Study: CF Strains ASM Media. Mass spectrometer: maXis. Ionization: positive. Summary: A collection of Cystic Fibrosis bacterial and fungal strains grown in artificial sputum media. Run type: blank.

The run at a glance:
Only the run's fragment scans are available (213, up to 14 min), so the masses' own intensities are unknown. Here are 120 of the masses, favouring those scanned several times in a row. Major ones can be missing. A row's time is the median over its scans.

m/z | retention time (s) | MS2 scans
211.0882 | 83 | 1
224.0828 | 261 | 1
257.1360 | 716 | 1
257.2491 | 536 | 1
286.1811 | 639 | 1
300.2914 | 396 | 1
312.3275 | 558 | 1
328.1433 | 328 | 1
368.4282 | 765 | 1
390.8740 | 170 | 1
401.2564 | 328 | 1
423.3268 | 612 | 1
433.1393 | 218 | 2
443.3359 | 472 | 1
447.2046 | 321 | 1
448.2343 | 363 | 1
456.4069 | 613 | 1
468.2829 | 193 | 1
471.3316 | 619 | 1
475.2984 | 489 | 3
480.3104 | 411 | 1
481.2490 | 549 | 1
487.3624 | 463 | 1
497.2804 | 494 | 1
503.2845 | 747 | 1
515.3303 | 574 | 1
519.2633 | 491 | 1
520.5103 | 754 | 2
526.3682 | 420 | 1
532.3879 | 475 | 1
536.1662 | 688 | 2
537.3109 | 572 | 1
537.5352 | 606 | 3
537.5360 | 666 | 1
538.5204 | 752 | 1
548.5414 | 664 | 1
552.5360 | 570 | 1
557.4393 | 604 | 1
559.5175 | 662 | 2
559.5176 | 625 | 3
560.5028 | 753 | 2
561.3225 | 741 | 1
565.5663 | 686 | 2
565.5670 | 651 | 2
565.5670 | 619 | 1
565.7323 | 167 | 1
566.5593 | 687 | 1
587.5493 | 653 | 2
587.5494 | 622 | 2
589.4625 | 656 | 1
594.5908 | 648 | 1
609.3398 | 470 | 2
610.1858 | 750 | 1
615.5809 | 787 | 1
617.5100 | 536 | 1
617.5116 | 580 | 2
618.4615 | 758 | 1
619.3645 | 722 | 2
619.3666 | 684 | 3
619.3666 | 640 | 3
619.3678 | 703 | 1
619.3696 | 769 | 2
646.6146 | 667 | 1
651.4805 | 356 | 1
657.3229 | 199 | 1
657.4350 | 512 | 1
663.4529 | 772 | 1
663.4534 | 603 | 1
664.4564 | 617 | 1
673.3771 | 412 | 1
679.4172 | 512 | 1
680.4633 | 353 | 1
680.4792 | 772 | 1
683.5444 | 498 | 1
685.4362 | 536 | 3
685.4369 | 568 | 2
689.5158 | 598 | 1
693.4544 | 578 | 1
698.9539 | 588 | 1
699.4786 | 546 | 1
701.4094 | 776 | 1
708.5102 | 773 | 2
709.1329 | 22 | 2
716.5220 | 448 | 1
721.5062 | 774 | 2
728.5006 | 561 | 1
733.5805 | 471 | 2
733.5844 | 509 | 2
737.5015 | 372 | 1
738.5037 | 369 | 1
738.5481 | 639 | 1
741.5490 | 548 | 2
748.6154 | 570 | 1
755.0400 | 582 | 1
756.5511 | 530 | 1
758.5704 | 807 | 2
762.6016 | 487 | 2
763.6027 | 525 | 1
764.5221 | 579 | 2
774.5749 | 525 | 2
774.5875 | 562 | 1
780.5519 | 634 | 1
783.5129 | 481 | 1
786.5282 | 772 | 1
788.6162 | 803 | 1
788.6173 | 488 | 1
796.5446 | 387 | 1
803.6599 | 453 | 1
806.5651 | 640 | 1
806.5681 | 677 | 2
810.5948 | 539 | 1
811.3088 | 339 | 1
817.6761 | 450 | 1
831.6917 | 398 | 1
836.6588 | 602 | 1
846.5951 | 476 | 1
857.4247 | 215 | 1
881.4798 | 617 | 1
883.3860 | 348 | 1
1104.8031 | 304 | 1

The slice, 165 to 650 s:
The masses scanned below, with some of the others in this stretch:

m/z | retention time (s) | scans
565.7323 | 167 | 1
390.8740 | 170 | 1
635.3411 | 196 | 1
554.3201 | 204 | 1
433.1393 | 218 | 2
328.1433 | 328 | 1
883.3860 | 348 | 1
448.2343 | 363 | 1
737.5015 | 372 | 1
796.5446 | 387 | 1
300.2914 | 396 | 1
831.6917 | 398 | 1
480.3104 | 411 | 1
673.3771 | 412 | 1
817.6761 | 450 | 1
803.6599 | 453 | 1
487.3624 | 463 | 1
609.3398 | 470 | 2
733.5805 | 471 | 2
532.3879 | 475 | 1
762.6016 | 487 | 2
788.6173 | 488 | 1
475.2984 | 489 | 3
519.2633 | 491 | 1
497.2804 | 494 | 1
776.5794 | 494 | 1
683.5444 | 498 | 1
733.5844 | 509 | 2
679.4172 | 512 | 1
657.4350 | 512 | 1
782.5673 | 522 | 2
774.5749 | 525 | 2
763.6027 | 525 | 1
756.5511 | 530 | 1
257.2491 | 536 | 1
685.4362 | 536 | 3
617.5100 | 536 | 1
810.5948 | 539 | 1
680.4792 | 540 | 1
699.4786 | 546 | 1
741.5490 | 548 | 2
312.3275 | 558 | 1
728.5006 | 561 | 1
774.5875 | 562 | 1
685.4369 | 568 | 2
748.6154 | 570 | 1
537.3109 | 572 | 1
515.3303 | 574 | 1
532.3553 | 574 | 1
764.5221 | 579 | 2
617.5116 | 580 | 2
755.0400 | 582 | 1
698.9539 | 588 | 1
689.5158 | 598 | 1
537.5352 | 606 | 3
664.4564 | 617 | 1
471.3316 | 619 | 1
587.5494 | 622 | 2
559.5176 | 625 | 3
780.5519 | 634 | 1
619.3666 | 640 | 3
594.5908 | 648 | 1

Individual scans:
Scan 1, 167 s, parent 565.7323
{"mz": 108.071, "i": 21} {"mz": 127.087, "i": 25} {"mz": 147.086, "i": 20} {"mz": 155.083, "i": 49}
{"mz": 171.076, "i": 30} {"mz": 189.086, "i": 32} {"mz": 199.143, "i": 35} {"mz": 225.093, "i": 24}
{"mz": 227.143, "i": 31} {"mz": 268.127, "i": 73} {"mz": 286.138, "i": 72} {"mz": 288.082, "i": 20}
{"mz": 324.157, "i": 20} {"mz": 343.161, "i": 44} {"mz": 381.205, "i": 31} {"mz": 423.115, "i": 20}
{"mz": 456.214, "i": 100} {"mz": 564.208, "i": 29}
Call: By mass alone: 127.087 C6H11N2O+.

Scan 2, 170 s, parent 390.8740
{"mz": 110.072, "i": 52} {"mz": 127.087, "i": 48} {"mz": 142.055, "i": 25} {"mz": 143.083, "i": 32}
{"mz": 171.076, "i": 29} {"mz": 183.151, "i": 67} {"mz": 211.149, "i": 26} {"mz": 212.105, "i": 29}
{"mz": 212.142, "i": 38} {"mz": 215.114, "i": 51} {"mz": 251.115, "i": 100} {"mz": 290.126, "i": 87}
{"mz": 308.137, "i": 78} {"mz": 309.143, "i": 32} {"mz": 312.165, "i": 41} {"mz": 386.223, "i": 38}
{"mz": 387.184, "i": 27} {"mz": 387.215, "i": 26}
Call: By mass alone: 127.087 C6H11N2O+.

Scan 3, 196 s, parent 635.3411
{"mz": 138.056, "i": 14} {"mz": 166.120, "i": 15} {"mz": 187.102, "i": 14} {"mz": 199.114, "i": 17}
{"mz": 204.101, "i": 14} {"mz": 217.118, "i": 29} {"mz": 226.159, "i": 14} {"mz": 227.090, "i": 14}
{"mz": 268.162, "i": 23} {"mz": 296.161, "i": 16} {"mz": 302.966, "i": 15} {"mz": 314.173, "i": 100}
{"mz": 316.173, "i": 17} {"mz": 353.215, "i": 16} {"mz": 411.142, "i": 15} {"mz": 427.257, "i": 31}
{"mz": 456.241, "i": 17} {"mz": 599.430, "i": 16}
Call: By mass alone: 138.056 C7H8NO2+.

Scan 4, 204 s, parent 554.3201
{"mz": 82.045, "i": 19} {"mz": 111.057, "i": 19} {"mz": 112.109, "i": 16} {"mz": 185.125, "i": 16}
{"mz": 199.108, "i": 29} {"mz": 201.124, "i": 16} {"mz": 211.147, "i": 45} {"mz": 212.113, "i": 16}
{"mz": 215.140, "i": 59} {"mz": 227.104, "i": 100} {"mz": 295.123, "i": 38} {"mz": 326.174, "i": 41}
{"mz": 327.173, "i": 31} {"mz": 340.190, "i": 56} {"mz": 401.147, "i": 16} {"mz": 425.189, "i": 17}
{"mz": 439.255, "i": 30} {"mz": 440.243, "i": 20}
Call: By mass alone: 111.057 C5H7N2O+.

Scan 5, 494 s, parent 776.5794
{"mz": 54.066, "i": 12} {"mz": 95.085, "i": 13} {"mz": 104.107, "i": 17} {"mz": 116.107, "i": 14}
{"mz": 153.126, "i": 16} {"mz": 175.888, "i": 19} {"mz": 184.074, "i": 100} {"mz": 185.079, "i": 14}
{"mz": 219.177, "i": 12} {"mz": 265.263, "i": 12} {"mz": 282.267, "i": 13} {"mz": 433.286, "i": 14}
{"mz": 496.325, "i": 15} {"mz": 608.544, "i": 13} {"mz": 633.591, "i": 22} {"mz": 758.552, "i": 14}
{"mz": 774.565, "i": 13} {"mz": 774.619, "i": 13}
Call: Tentative composition C42H83NO9P+.

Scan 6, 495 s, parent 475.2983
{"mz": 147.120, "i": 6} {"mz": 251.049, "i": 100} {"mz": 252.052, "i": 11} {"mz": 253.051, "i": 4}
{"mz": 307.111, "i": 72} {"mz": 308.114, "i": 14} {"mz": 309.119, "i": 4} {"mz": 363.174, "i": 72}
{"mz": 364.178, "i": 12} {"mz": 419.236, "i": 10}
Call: Ion C28H44O4P+, likely [M+H]+ of C28H43O4P; structure open. Confidence 0.88. Likely class: Organic phosphoric acids and derivatives.
Assigned peaks: 307.111 = C16H20O4P+; 363.174 = C20H28O4P+; 419.236 = C24H36O4P+ (loss of C4H8)

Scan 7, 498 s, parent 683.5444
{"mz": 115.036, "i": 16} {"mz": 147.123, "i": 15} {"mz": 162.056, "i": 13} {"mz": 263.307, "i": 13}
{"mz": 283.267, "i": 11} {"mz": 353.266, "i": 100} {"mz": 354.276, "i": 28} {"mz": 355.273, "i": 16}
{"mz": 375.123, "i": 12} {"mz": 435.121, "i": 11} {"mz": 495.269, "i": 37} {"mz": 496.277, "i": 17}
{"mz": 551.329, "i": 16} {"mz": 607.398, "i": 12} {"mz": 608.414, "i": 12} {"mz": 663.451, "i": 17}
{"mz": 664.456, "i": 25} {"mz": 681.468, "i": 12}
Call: The ion is C38H76NaO8+. A better scan would help confirm this. Some main peaks are unassigned, so the spectrum may be mixed.

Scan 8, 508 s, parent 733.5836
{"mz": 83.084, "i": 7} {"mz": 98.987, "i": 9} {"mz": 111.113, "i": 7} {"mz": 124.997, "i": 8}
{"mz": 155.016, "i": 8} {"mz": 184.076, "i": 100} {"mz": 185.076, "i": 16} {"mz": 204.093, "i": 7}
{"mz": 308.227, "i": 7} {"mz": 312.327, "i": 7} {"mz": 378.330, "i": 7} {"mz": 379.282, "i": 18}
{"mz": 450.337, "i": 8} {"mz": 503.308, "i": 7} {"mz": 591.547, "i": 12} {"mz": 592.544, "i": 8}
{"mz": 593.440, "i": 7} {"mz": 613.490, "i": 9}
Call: Likely the lipid PC O-32:2 (C40H78NO7P, [M+NH4]+). Confidence 0.75.
Assigned peaks: 124.997 = C4HN2O3+; 184.076 = C12H10NO+; 312.327 = C20H42NO+; 450.337 = C23H49NO5P+; 592.544 = C34H75NO4P+; 613.490 = C31H70N2O7P+

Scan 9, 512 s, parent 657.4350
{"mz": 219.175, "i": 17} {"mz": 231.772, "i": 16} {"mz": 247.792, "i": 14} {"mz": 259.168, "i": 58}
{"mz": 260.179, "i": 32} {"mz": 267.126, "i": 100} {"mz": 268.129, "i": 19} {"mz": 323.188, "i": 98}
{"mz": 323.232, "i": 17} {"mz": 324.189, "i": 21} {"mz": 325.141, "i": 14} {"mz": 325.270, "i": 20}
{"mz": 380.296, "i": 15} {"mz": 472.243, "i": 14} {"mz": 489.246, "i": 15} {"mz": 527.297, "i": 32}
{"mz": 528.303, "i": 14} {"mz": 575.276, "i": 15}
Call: Tentative composition C39H61O8+. A better scan would help confirm this.

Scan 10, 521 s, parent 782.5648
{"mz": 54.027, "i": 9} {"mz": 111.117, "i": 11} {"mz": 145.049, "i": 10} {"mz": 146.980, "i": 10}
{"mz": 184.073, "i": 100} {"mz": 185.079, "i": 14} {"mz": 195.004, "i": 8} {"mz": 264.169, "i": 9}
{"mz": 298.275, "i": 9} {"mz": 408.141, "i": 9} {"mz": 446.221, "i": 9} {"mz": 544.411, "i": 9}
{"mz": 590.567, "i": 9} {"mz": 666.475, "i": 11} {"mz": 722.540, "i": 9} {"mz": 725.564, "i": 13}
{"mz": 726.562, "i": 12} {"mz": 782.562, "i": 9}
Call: Tentative composition C44H81NO8P+. Confidence 0.58.
Assigned peaks: 111.117 = C8H15+; 145.049 = C6H9O4+; 184.073 = C5H15NO4P+; 195.004 = C5H8O6P+; 298.275 = C18H36NO2+; 544.411 = C30H59NO5P+; 782.562 = C44H81NO8P+ (precursor)

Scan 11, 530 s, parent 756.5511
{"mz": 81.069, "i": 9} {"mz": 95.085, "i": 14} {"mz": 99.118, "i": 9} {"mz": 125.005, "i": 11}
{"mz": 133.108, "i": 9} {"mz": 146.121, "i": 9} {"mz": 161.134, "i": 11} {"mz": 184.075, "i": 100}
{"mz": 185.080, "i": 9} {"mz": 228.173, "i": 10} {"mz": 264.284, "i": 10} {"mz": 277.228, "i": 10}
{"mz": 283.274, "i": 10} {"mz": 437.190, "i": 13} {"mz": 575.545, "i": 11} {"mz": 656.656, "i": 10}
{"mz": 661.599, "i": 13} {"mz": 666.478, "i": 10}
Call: Likely the lipid PC 34:3 (C42H78NO8P, [M+H]+). Confidence 0.75.
Assigned peaks: 81.069 = C6H9+; 95.085 = C7H11+; 99.118 = C7H15+; 184.075 = C12H10NO+; 228.173 = C16H22N+

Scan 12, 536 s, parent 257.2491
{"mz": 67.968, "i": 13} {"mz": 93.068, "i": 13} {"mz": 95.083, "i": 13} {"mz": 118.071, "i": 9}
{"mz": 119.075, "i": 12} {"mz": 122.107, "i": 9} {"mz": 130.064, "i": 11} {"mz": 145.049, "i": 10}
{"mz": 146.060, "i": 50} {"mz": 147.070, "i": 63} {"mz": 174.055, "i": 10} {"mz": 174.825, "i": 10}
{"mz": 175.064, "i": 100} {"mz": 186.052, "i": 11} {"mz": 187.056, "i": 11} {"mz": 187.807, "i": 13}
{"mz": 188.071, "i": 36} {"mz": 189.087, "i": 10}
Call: Tentative composition C16H33O2+. A better scan would help confirm this. Some main peaks are unassigned, so the spectrum may be mixed.

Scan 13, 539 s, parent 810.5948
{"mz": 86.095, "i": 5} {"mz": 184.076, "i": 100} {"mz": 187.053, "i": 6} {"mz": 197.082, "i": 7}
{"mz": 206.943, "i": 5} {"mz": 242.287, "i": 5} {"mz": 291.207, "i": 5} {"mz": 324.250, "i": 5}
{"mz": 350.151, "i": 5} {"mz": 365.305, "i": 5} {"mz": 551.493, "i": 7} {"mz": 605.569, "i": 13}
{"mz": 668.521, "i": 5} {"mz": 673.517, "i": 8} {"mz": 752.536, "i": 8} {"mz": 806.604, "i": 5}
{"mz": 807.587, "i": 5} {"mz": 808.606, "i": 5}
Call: Tentative composition C46H85NO8P+. Confidence 0.53.
Assigned peaks: 184.076 = C12H10NO+; 197.082 = C10H13O4+; 291.207 = C15H32O3P+; 350.151 = C18H25NO4P+; 365.305 = C23H41O3+; 605.569 = C43H73O+; 668.521 = C35H75NO8P+

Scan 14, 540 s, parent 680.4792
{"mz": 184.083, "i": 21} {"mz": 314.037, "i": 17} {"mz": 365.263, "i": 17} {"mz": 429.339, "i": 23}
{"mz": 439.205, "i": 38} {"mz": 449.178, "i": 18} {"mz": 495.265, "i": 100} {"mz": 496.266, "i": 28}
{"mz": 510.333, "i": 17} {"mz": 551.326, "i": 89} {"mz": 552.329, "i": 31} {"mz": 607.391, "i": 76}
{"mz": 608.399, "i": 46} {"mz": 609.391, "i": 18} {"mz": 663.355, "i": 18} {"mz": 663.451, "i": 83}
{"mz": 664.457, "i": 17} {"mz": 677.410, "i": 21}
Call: Tentative composition C42H67NO4P+. Confidence 0.58.
Assigned peaks: 439.205 = C26H32O4P+; 495.265 = C30H40O4P+; 551.326 = C34H48O4P+; 607.391 = C38H56O4P+ (loss of C4H11N); 663.451 = C42H64O4P+ (loss of NH3)

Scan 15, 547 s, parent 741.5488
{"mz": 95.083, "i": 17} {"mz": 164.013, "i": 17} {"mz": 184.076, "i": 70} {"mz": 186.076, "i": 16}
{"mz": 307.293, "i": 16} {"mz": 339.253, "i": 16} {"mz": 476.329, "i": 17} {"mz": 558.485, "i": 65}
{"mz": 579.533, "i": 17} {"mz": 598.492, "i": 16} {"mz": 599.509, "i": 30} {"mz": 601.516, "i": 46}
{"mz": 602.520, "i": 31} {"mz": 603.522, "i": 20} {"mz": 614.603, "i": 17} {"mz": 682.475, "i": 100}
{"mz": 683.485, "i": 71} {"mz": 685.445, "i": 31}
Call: A weak lead: SM 34:1;O3, C39H79N2O7P, [M+Na]+. This ion alone may not settle the call. Confidence 0.57.
Assigned peaks: 184.076 = C12H10NO+; 186.076 = C8H12NO4+; 602.520 = C38H68NO4+; 682.475 = C36H70NNaO7P+ (loss of C3H9N)

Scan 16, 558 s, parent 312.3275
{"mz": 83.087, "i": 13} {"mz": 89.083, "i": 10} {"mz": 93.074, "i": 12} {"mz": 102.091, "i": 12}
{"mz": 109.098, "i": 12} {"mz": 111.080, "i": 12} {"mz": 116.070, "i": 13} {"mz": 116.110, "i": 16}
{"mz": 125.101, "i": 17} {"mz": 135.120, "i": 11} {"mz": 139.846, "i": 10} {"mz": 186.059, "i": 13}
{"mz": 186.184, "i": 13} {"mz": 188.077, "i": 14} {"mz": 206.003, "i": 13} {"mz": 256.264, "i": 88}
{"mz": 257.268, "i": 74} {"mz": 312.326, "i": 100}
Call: Ion C20H42NO+, likely [M+H]+ of C20H41NO; structure open.

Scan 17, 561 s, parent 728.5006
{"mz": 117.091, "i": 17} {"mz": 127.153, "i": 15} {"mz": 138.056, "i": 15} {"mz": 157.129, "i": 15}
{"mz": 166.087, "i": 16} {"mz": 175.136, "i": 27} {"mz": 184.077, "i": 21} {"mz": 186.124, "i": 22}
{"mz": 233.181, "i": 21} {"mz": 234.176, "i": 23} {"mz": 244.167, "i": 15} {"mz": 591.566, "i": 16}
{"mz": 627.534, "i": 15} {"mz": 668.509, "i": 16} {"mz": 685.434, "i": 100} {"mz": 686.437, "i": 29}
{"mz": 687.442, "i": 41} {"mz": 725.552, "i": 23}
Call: Tentative composition C41H71NNaO8+. This ion alone may not settle the call. Some main peaks are unassigned, so the spectrum may be mixed.

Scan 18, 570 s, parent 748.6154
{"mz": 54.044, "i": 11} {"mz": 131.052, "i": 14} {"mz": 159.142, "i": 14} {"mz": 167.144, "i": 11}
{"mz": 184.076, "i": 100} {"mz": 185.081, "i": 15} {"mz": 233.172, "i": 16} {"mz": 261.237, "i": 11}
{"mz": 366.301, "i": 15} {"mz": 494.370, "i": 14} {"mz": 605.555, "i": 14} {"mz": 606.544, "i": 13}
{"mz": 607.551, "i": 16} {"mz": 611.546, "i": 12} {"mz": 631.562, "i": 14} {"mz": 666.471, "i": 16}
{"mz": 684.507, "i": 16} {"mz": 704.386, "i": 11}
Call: A weak lead: PC O-34:0, C42H86NO7P, [M+H]+. A better scan would help confirm this. Confidence 0.55.
Assigned peaks: 167.144 = C11H19O+; 184.076 = C12H10NO+; 366.301 = C22H40NO3+; 605.555 = C39H73O4+

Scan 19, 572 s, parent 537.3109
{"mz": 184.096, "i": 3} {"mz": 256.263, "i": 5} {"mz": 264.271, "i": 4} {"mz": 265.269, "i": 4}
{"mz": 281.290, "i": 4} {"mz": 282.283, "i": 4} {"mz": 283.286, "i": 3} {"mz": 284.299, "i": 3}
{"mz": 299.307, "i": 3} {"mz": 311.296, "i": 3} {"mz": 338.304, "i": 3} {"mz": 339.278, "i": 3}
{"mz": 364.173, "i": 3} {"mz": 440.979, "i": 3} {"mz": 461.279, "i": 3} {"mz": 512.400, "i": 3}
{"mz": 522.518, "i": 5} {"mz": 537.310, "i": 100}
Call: Tentative composition C31H47NaO4P+. This ion alone may not settle the call.

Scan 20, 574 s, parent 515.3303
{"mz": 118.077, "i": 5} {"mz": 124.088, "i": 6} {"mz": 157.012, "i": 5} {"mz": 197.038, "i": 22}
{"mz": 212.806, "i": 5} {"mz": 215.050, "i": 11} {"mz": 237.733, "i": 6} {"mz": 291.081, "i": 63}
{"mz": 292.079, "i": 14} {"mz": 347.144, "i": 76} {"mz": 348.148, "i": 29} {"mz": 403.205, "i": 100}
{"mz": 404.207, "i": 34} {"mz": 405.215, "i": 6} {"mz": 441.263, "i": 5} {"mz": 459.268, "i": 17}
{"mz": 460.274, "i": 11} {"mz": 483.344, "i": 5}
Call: Ion C31H48O4P+, likely [M+H]+ of C31H47O4P; structure open. Confidence 0.86.
Possible structures for C31H47O4P [M+H]+ (probability): 6% CC(=O)CP(=O)(Oc1ccc(C(C)(C)C)cc1C(C)(C)C)Oc1ccc(C(C)(C)C)cc1C(C)(C)C (in silico); 6% CC(C)(C)c1cc2c(c(C(C)(C)C)c1)OP(=O)(O)Oc1c(cc(C(C)(C)C)cc1C(C)(C)C)CCC2; 88% something else
Assigned peaks: 347.144 = C19H24O4P+; 403.205 = C23H32O4P+; 459.268 = C27H40O4P+ (loss of C4H8)

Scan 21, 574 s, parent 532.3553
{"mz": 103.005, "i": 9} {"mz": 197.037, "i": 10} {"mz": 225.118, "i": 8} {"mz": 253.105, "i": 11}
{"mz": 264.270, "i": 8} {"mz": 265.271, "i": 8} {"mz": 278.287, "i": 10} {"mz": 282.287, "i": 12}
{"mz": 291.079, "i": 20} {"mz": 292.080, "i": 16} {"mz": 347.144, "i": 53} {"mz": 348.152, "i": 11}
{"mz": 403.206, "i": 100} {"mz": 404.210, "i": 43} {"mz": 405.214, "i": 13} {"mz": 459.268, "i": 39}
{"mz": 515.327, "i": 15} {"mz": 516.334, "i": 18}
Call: Comes out with scan 20, and together they fit one molecule, C31H47O4P, as [M+H]+ there and [M+NH4]+ here. Going by this scan only: Tentative composition C33H46N3O3+. A better scan would help confirm this. Some main peaks are unassigned, so the spectrum may be mixed.

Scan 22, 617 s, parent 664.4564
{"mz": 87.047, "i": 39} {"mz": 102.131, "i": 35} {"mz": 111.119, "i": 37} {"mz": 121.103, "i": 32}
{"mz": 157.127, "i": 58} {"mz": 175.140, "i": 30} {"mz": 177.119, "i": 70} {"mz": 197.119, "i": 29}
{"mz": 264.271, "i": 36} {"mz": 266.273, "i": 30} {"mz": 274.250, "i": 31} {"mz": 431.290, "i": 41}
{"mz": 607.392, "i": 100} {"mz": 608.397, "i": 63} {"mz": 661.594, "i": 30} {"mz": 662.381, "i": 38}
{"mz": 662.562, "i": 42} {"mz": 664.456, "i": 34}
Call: Mass differences fit C4H8 to 608.397.

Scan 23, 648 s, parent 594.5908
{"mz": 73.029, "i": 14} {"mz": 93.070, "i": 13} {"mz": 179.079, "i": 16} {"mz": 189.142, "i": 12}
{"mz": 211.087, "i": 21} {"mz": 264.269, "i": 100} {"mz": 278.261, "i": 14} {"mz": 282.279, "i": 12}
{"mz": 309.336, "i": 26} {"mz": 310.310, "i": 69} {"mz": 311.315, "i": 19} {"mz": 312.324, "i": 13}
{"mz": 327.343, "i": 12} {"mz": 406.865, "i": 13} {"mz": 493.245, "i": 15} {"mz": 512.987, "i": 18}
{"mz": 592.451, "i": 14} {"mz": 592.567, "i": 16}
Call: By mass alone: 93.070 C7H9+, 73.029 C3H5O2+.

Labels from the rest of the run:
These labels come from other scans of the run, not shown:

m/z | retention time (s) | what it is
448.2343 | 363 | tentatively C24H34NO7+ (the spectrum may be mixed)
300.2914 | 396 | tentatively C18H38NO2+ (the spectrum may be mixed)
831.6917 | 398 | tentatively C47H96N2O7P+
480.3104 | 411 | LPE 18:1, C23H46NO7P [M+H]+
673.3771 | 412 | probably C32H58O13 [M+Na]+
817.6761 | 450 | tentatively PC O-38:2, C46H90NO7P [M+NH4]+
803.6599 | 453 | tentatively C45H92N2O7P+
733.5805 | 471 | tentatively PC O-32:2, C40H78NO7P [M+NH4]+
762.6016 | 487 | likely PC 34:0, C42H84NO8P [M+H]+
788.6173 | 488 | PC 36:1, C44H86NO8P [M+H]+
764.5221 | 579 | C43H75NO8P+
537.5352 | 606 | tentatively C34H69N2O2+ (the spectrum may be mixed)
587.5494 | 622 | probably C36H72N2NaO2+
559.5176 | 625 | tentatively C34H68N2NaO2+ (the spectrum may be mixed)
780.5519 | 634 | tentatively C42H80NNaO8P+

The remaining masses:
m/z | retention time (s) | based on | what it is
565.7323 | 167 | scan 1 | unassigned
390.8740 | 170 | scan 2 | unassigned
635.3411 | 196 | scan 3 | unassigned
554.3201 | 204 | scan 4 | unassigned
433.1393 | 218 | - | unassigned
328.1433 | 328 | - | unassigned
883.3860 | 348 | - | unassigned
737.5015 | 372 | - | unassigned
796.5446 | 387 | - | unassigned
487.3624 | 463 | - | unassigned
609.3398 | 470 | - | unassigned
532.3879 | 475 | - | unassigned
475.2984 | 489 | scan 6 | probably C28H43O4P [M+H]+
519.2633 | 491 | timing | probably [M+2Na-H]+ of the molecule that gives 475.2984 (C28H43O4P)
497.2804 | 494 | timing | probably [M+Na]+ of the molecule that gives 475.2984 (C28H43O4P)
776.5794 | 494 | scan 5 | tentatively C42H83NO9P+
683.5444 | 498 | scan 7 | probably C38H76NaO8+ (the spectrum may be mixed)
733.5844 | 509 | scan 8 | likely PC O-32:2, C40H78NO7P [M+NH4]+
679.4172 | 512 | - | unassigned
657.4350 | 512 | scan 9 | tentatively C39H61O8+
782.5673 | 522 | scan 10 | tentatively C44H81NO8P+
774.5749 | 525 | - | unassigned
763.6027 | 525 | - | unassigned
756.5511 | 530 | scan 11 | likely PC 34:3, C42H78NO8P [M+H]+
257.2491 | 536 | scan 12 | tentatively C16H33O2+ (the spectrum may be mixed)
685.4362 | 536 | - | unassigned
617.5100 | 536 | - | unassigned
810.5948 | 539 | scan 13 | tentatively C46H85NO8P+
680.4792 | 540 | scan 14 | tentatively C42H67NO4P+
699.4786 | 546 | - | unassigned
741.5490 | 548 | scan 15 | tentatively SM 34:1;O3, C39H79N2O7P [M+Na]+
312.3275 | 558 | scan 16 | probably C20H41NO [M+H]+
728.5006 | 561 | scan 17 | tentatively C41H71NNaO8+ (the spectrum may be mixed)
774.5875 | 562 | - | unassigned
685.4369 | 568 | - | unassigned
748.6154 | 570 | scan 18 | tentatively PC O-34:0, C42H86NO7P [M+H]+
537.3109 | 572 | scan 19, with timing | probably [M+Na]+ of the molecule that gives 515.3303 (C31H47O4P)
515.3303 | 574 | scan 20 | probably C31H47O4P [M+H]+
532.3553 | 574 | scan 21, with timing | tentatively C33H46N3O3+ (the spectrum may be mixed), though it may just be [M+NH4]+ of the molecule that gives 515.3303 (C31H47O4P)
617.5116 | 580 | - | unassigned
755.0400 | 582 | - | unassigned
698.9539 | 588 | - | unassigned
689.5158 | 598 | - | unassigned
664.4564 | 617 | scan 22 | unassigned
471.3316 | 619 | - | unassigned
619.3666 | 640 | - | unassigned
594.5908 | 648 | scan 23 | unassigned

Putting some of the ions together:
- At 489 s, 3 masses probably come from one molecule, C28H43O4P: 475.2984 [M+H]+, 497.2804 [M+Na]+ and 519.2633 [M+2Na-H]+.
- At 574 s, 2 masses probably come from one molecule, C31H47O4P: 515.3303 [M+H]+ and 537.3109 [M+Na]+.